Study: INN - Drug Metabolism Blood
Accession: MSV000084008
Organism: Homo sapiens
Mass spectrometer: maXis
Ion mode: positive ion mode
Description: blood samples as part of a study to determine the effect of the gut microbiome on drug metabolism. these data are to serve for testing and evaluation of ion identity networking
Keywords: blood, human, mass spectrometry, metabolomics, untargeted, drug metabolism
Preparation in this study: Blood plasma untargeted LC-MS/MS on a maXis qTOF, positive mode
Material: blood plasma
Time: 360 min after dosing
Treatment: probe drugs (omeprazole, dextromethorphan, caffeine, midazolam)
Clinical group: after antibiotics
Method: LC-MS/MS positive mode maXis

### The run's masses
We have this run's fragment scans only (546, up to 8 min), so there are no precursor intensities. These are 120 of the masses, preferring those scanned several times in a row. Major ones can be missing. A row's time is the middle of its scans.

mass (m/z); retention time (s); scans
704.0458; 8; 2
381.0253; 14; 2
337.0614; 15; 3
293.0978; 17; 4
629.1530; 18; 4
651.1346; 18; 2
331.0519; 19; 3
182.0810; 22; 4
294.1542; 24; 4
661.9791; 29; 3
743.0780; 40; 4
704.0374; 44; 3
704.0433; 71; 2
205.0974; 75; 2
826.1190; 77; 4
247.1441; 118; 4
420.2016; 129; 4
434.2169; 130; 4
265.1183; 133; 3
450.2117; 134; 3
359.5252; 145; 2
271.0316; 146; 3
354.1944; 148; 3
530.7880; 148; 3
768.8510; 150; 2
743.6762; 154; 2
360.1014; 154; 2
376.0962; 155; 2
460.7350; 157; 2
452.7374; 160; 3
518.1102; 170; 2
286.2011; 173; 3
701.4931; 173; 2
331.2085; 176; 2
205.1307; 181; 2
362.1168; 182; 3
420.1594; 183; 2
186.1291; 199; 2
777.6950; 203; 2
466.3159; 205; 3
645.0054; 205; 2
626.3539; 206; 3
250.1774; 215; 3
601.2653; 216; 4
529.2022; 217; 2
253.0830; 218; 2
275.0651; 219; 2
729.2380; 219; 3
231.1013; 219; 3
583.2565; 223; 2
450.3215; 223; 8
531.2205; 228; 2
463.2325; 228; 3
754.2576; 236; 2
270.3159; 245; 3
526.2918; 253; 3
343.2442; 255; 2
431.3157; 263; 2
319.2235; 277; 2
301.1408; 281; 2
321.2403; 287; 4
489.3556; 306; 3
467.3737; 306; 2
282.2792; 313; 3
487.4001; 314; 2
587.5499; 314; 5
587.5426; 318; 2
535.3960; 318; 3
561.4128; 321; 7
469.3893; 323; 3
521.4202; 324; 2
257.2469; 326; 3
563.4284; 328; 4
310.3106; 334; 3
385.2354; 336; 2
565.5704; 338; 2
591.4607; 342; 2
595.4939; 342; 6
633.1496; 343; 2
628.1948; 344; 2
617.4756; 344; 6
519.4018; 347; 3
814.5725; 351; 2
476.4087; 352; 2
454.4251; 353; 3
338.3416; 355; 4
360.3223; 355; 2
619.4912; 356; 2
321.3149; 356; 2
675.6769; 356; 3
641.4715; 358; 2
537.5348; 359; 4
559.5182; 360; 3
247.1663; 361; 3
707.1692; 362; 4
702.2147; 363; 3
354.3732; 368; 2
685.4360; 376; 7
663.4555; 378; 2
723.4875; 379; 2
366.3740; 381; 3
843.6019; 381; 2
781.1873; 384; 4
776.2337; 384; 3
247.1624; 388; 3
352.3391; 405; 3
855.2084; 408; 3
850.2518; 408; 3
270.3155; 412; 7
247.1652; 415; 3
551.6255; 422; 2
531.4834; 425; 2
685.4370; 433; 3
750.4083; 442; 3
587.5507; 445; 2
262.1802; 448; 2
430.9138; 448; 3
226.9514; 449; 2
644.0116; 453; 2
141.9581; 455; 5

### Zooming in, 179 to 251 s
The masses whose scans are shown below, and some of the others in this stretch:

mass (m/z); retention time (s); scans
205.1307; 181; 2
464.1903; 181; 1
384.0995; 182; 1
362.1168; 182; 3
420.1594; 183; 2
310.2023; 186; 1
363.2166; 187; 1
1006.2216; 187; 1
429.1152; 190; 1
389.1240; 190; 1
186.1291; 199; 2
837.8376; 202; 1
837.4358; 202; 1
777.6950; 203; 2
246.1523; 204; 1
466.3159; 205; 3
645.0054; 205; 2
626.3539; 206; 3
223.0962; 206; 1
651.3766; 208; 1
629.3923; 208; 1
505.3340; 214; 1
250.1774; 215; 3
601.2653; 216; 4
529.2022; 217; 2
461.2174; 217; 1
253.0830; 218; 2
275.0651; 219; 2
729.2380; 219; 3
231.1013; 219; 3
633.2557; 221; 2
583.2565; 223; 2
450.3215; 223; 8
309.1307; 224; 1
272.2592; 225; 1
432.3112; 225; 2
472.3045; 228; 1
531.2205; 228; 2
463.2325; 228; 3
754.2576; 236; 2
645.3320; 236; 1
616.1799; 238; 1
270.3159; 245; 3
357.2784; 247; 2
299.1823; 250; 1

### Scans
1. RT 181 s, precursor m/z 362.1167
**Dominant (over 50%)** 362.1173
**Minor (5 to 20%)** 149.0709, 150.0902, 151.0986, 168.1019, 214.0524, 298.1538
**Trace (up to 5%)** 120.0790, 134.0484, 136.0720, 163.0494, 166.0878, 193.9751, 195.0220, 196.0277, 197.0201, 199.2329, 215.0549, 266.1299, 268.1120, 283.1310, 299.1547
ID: [M+H]+ of C17H19N3O4S. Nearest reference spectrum Omeprazole sulfone, COc1ccc2[nH]c(S(=O)(=O)Cc3ncc(C)c(OC)c3C)nc2c1; the fit is partial, so an isomer is as likely.
Peak formulas, by exact mass: 120.0790 C8H10N+ | 136.0720 C3H10N3O3+ | 149.0709 C8H9N2O+ | 150.0902 C9H12NO+ | 168.1019 C9H14NO2+ (C8H6N2O2S lost) | 214.0524 C9H12NO3S+ (C8H8N2O lost) | 298.1538 C17H20N3O2+ (O2S lost) | 362.1173 C17H20N3O4S+ (precursor)

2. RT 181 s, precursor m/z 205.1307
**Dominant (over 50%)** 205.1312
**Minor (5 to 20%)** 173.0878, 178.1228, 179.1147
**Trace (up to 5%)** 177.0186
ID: Ion formula C10H18N2NaO+; adduct and structure open. This scan alone may not settle the call.

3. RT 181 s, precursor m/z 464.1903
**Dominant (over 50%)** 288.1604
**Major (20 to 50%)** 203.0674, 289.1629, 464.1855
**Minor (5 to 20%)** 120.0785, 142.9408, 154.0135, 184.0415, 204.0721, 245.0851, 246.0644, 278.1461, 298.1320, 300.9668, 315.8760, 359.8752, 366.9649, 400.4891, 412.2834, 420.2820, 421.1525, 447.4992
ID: Ion C23H30NO9+, likely [M+H]+ of C23H29NO9; structure open. Class: Organooxygen compounds. This scan alone may not settle the call.
Structure candidates for C23H29NO9 [M+H]+, most likely first: COc1cc(C=CC=CC(=O)N2CCCCC2)ccc1OC1OC(C(=O)O)C(O)C(O)C1O (in silico) 19% | COc1ccc(C=CC=CC(=O)N2CCCCC2)cc1OC1OC(C(=O)O)C(O)C(O)C1O (in silico) 3% | other 78%
Peak formulas, by exact mass: 154.0135 C6H4NO4+ | 245.0851 C7H17O9+ | 288.1604 C17H22NO3+ (C6H8O6 lost) | 421.1525 C21H25O9+ (C2H5N lost) | 464.1855 C23H30NO9+ (precursor)

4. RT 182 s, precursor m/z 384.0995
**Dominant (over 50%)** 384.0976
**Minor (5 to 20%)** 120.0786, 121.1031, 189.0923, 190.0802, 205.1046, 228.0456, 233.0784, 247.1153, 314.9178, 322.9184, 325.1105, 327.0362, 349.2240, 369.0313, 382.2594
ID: Comes out with scan 1, and the two masses fit one molecule, C17H19N3O4S, as [M+H]+ there and [M+Na]+ here. The ion is then C17H19N3NaO4S+.

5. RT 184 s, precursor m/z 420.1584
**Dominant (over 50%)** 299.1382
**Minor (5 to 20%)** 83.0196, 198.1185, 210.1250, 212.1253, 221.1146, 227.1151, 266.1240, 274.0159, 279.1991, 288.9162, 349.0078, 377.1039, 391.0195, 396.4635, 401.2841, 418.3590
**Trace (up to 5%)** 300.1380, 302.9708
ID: Ion C20H26N3O5S+, likely [M+H]+ of C20H25N3O5S; structure open. This scan alone may not settle the call.
Peak formulas, by exact mass: 212.1253 C6H18N3O5+ | 274.0159 C13H8NO4S+ (C7H18N2O lost) | 299.1382 C17H19N2O3+ (C3H7NO2S lost)

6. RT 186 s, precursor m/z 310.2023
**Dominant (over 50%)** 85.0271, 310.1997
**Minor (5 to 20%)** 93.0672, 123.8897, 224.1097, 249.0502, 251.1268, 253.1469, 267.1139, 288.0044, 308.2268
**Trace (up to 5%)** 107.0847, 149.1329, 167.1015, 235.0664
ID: Ion formula probably C17H28NO4+.

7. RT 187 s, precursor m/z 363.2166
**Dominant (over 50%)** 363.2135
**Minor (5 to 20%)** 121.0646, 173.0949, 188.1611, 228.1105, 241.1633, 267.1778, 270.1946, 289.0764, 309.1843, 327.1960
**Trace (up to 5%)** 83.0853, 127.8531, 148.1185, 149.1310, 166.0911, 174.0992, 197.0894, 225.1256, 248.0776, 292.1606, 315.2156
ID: Ion C21H31O5+, likely [M+H]+ of C21H30O5; structure open.

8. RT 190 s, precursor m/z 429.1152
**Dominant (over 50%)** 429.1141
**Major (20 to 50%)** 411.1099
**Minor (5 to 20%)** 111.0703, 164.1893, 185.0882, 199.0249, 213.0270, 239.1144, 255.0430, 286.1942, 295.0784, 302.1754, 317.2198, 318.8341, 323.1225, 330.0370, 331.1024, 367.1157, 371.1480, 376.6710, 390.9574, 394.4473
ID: Ion formula probably C20H22NaO9+. This scan alone may not settle the call.

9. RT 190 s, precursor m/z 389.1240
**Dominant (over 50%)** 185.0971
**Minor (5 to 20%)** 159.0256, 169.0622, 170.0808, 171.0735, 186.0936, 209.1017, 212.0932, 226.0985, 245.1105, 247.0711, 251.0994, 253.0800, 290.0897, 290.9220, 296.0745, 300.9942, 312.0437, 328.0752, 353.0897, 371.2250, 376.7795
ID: Ion formula probably C20H21O8+. This scan alone may not settle the call.
Peak formulas, by exact mass: 185.0971 C13H13O+

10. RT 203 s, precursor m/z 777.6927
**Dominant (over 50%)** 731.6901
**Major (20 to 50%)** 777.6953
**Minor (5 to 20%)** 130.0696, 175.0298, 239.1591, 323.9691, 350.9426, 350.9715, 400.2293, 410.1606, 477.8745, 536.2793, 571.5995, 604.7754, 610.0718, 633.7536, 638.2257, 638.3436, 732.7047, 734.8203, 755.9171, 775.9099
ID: Ion formula probably C47H94NaO6+. This scan alone may not settle the call.
Peak formulas, by exact mass: 239.1591 C12H24NaO3+ | 731.6901 C46H92NaO4+ (CH2O2 lost) | 777.6953 C47H94NaO6+ (precursor)

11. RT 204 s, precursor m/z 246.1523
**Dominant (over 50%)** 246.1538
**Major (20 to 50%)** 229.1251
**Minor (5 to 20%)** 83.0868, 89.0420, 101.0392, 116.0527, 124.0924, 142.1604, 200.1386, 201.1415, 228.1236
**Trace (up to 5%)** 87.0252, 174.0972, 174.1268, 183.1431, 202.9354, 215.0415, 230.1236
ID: Ion formula probably C12H24NO2S+. This scan alone may not settle the call.
Structure candidates for C12H23NO2S [M+H]+, most likely first: 2-heptyl-2-methyl-1,3-thiazolidine-4-carboxylic acid, CCCCCCCC1(C)NC(C(=O)O)CS1 9% | CC(CC1NC(C(=O)O)CS1)CC(C)(C)C 5% | 2-octyl-1,3-thiazolidine-4-carboxylic acid, CCCCCCCCC1NC(C(=O)O)CS1 4% | other 82%
Peak formulas, by exact mass: 83.0868 C6H11+ (C6H13NO2S lost) | 87.0252 C4H7S+ (C8H17NO2 lost) | 89.0420 C4H9S+ (C8H15NO2 lost) | 101.0392 C8H5+ | 116.0527 C5H10NS+ (C7H14O2 lost) | 142.1604 C9H20N+ (C3H4O2S lost) | 174.1268 C12H16N+ | 229.1251 C12H21O2S+ (NH3 lost) | 246.1538 C12H24NO2S+ (precursor)

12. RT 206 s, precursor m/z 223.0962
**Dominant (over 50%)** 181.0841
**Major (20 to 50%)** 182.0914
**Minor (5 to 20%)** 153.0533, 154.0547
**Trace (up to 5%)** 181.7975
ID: Ion C12H15O4+, likely [M+H]+ of C12H14O4; structure open.
Peak formulas, by exact mass: 153.0533 C8H9O3+ (C4H6O lost) | 181.0841 C10H13O3+ (C2H2O lost)

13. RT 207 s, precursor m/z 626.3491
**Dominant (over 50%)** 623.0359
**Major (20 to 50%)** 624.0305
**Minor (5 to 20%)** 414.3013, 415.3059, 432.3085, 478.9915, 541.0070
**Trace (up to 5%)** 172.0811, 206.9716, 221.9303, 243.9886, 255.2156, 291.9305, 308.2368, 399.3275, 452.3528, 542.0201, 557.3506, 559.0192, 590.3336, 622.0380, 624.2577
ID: Ion C32H52NO11+, likely [M+H]+ of C32H51NO11; structure open. Some main peaks are unassigned, so the spectrum may be mixed.

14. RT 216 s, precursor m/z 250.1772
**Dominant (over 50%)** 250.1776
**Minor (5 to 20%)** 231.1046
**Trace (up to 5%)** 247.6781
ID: Ion formula probably C15H24NO2+. This scan alone may not settle the call.

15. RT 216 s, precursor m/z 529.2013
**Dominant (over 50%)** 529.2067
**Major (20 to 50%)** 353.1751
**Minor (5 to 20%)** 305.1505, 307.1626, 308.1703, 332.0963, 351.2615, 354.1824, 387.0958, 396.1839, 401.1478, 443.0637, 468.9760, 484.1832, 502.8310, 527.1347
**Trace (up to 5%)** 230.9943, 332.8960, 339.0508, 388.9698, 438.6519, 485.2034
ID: Ion formula probably C26H34NaO10+. This scan alone may not settle the call.

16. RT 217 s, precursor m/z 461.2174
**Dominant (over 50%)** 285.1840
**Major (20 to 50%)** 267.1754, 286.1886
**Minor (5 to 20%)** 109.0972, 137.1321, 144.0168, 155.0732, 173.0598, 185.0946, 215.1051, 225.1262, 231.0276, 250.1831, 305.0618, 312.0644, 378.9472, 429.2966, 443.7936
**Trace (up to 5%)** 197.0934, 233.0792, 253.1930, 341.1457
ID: Ion formula probably C25H33O8+.
Peak formulas, by exact mass: 137.1321 C10H17+ | 173.0598 C11H9O2+ | 185.0946 C13H13O+ | 215.1051 C14H15O2+ | 225.1262 C16H17O+ | 231.0276 C12H7O5+ | 233.0792 C13H13O4+ | 253.1930 C19H25+ | 267.1754 C19H23O+ (C6H10O7 lost) | 285.1840 C19H25O2+ (C6H8O6 lost) | 305.0618 C15H13O7+ (C10H20O lost)

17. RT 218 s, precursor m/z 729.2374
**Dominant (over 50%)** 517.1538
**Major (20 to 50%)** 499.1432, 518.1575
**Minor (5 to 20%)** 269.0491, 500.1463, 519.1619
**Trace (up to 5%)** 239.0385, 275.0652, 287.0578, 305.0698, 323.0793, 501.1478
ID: Candidate ion formulas, none certain: C34H42NaO16+, score 0.12.

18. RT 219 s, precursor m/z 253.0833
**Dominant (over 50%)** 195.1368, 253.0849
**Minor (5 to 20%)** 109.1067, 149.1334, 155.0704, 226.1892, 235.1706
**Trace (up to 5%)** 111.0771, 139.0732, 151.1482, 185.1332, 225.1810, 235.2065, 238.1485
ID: Ion formula C14H14NaO3+; adduct and structure open. Another ion of the same compound would help confirm this.

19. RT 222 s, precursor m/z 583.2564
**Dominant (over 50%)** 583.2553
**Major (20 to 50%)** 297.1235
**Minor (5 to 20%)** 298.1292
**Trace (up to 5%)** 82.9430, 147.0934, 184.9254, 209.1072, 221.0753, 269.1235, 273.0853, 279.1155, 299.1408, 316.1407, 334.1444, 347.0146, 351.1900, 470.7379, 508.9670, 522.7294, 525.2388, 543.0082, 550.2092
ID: Ion formula probably C33H35N4O6+.
Structure candidates for C33H34N4O6 [M+H]+, most likely first: C=CC1=C(C)C(=O)NC1=Cc1[nH]c(Cc2[nH]c3c(c2CCC(=O)O)C(C)C2=C(C=C)C(=O)NC2=C3)c(CCC(=O)O)c1C 7% | COc1cn2c(c(Cc3c4n(cc(OC)c3=O)-c3c(ccnc3CC(C)C)C4O)c1=O)C(=O)c1ccnc(CC(C)C)c1-2 (in silico) 3% | other 90%
Peak formulas, by exact mass: 147.0934 C9H11N2+ | 209.1072 C14H13N2+ | 221.0753 C7H13N2O6+ | 269.1235 C11H17N4O4+ | 334.1444 C21H20NO3+ | 351.1900 C18H27N2O5+ | 525.2388 C32H33N2O5+ (CH2N2O lost) | 583.2553 C33H35N4O6+ (precursor)

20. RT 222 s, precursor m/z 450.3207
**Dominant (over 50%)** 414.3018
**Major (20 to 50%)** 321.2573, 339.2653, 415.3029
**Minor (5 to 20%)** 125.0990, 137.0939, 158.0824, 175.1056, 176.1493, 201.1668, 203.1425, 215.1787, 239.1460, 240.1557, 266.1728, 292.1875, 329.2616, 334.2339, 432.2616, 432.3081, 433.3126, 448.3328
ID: Ion C26H44NO5+, likely [M+H]+ of C26H43NO5; structure open. Class: Steroids and steroid derivatives.
Peak formulas, by exact mass: 158.0824 C7H12NO3+ | 203.1425 C14H19O+ | 215.1787 C16H23+ | 266.1728 C15H24NO3+ (C11H20O2 lost) | 292.1875 C17H26NO3+ (C9H18O2 lost) | 321.2573 C24H33+ | 334.2339 C20H32NO3+ (C6H12O2 lost) | 339.2653 C24H35O+ | 414.3018 C26H40NO3+ (2 H2O lost) | 432.3081 C26H42NO4+ (H2O lost)

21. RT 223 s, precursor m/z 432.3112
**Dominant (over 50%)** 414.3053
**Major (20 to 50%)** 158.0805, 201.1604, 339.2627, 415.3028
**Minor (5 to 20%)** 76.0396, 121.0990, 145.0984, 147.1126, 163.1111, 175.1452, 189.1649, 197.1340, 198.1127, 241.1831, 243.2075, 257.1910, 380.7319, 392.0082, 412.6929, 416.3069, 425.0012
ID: Appears at about the same time as scan 20, and together they fit one molecule, C26H43NO5, as [M+H]+ there and [M+H-H2O]+ here. That would make the ion C26H42NO4+.

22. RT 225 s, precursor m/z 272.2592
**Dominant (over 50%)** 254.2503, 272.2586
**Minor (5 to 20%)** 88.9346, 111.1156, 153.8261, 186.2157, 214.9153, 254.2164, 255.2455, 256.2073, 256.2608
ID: Ion formula C16H34NO2+; adduct and structure open. This scan alone may not settle the call.
Structure candidates for C16H33NO2 [M+H]+, most likely first: 3-dehydrohexadecasphinganine, CCCCCCCCCCCCCC(=O)C(N)CO 14% | other 86%
Peak formulas, by exact mass: 111.1156 C8H15+ (C8H19NO2 lost) | 254.2503 C16H32NO+ (H2O lost) | 272.2586 C16H34NO2+ (precursor)

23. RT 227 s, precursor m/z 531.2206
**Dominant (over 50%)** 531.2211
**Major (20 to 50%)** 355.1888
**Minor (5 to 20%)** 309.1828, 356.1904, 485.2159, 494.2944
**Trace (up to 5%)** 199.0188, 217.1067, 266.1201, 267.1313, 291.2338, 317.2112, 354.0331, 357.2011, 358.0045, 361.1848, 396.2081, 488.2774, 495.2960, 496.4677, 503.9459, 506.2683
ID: Ion formula probably C26H36NaO10+.
Peak formulas, by exact mass: 291.2338 C19H31O2+ | 357.2011 C20H30NaO4+ (C6H6O6 lost) | 485.2159 C25H34NaO8+ (CH2O2 lost) | 531.2211 C26H36NaO10+ (precursor)

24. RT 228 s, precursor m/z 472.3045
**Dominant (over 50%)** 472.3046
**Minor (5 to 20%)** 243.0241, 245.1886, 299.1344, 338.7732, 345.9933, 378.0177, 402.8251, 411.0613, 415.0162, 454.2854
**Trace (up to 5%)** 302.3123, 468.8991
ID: Appears at about the same time as scan 20, and together they fit one molecule, C26H43NO5, as [M+H]+ there and [M+Na]+ here. That would make the ion C26H43NNaO5+.

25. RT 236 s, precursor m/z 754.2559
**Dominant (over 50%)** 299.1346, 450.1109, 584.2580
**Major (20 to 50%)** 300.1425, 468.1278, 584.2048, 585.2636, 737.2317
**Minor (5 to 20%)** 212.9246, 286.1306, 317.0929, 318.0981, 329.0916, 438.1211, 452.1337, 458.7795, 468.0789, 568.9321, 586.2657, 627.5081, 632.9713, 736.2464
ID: Neutral losses: NH3 to 737.2317, H2O to 736.2464. Candidate ion formulas, none certain: C34H44NO18+, score 0.59. If C34H44NO18+: peaks explained: 737.2317 C34H41O18+, 736.2464 C34H42NO17+, 468.1278 C24H22NO9+, 452.1337 C24H22NO8+, 450.1109 C13H24NO16+, 318.0981 C16H16NO6+, 317.0929 C24H13O+, 300.1425 C14H22NO6+, 299.1346 C11H23O9+, 286.1306 C13H20NO6+.

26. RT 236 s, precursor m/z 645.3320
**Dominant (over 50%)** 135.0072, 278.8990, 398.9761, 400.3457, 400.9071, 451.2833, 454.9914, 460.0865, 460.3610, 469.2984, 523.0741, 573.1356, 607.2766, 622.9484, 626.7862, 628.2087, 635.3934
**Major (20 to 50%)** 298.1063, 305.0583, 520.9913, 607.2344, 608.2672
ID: Ion formula probably C33H50NaO11+. This scan alone may not settle the call.

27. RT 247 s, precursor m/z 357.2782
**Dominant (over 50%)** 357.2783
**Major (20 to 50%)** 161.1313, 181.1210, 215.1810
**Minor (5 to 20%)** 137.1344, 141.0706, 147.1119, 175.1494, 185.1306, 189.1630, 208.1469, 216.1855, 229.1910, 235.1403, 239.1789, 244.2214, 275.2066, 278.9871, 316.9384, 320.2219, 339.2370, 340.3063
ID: Ion formula probably C24H37O2+.

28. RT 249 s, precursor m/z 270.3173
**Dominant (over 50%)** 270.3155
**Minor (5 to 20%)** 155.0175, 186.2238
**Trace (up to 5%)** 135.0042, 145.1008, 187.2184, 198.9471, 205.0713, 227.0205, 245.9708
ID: Ion formula C18H40N+; adduct and structure open. This scan alone may not settle the call.

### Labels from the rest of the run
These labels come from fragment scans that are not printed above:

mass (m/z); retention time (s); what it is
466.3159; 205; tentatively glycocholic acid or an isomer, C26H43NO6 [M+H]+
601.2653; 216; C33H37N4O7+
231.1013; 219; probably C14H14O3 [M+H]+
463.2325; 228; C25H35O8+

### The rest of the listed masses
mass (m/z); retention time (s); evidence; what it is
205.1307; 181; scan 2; probably C10H18N2NaO+
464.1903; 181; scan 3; probably C23H29NO9 [M+H]+
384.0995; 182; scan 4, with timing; probably [M+Na]+ of the molecule that gives 362.1168 (tentatively Omeprazole sulfone or an isomer)
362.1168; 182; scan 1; tentatively Omeprazole sulfone or an isomer, C17H19N3O4S [M+H]+
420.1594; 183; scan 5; probably C20H25N3O5S [M+H]+
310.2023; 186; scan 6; tentatively C17H28NO4+
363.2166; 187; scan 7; probably C21H30O5 [M+H]+
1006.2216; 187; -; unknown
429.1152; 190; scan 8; tentatively C20H22NaO9+
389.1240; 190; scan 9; tentatively C20H21O8+
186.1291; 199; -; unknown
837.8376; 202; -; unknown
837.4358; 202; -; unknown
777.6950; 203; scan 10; tentatively C47H94NaO6+
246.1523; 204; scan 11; tentatively C12H24NO2S+
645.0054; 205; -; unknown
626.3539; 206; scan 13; probably C32H51NO11 [M+H]+ (the spectrum may be mixed)
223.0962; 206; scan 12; probably C12H14O4 [M+H]+
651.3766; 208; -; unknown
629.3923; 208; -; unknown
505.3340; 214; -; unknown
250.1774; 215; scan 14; tentatively C15H24NO2+
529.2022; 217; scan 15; tentatively C26H34NaO10+
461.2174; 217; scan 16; tentatively C25H33O8+
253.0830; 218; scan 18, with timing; probably [M+Na]+ of the molecule that gives 231.1013 (C14H14O3)
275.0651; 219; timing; probably [M+2Na-H]+ of the molecule that gives 231.1013 (C14H14O3)
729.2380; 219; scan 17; unknown
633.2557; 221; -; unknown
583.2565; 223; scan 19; tentatively C33H35N4O6+
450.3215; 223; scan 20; probably C26H43NO5 [M+H]+
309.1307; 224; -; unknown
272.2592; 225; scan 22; probably C16H34NO2+
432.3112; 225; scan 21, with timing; probably [M+H-H2O]+ of the molecule that gives 450.3215 (C26H43NO5)
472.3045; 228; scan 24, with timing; probably [M+Na]+ of the molecule that gives 450.3215 (C26H43NO5)
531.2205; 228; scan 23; tentatively C26H36NaO10+
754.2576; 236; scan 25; unknown
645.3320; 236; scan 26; tentatively C33H50NaO11+
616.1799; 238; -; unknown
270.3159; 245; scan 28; probably C18H40N+
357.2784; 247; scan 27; tentatively C24H37O2+
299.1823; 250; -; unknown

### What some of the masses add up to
- At 182 s, 2 masses probably come from one molecule, tentatively Omeprazole sulfone or an isomer (C17H19N3O4S): 362.1168 [M+H]+ and 384.0995 [M+Na]+.
- At 219 s, 3 masses probably come from one molecule, C14H14O3: 231.1013 [M+H]+, 253.0830 [M+Na]+ and 275.0651 [M+2Na-H]+.
- At 223 s, 3 masses probably come from one molecule, C26H43NO5: 450.3215 [M+H]+, 472.3045 [M+Na]+ and 432.3112 [M+H-H2O]+.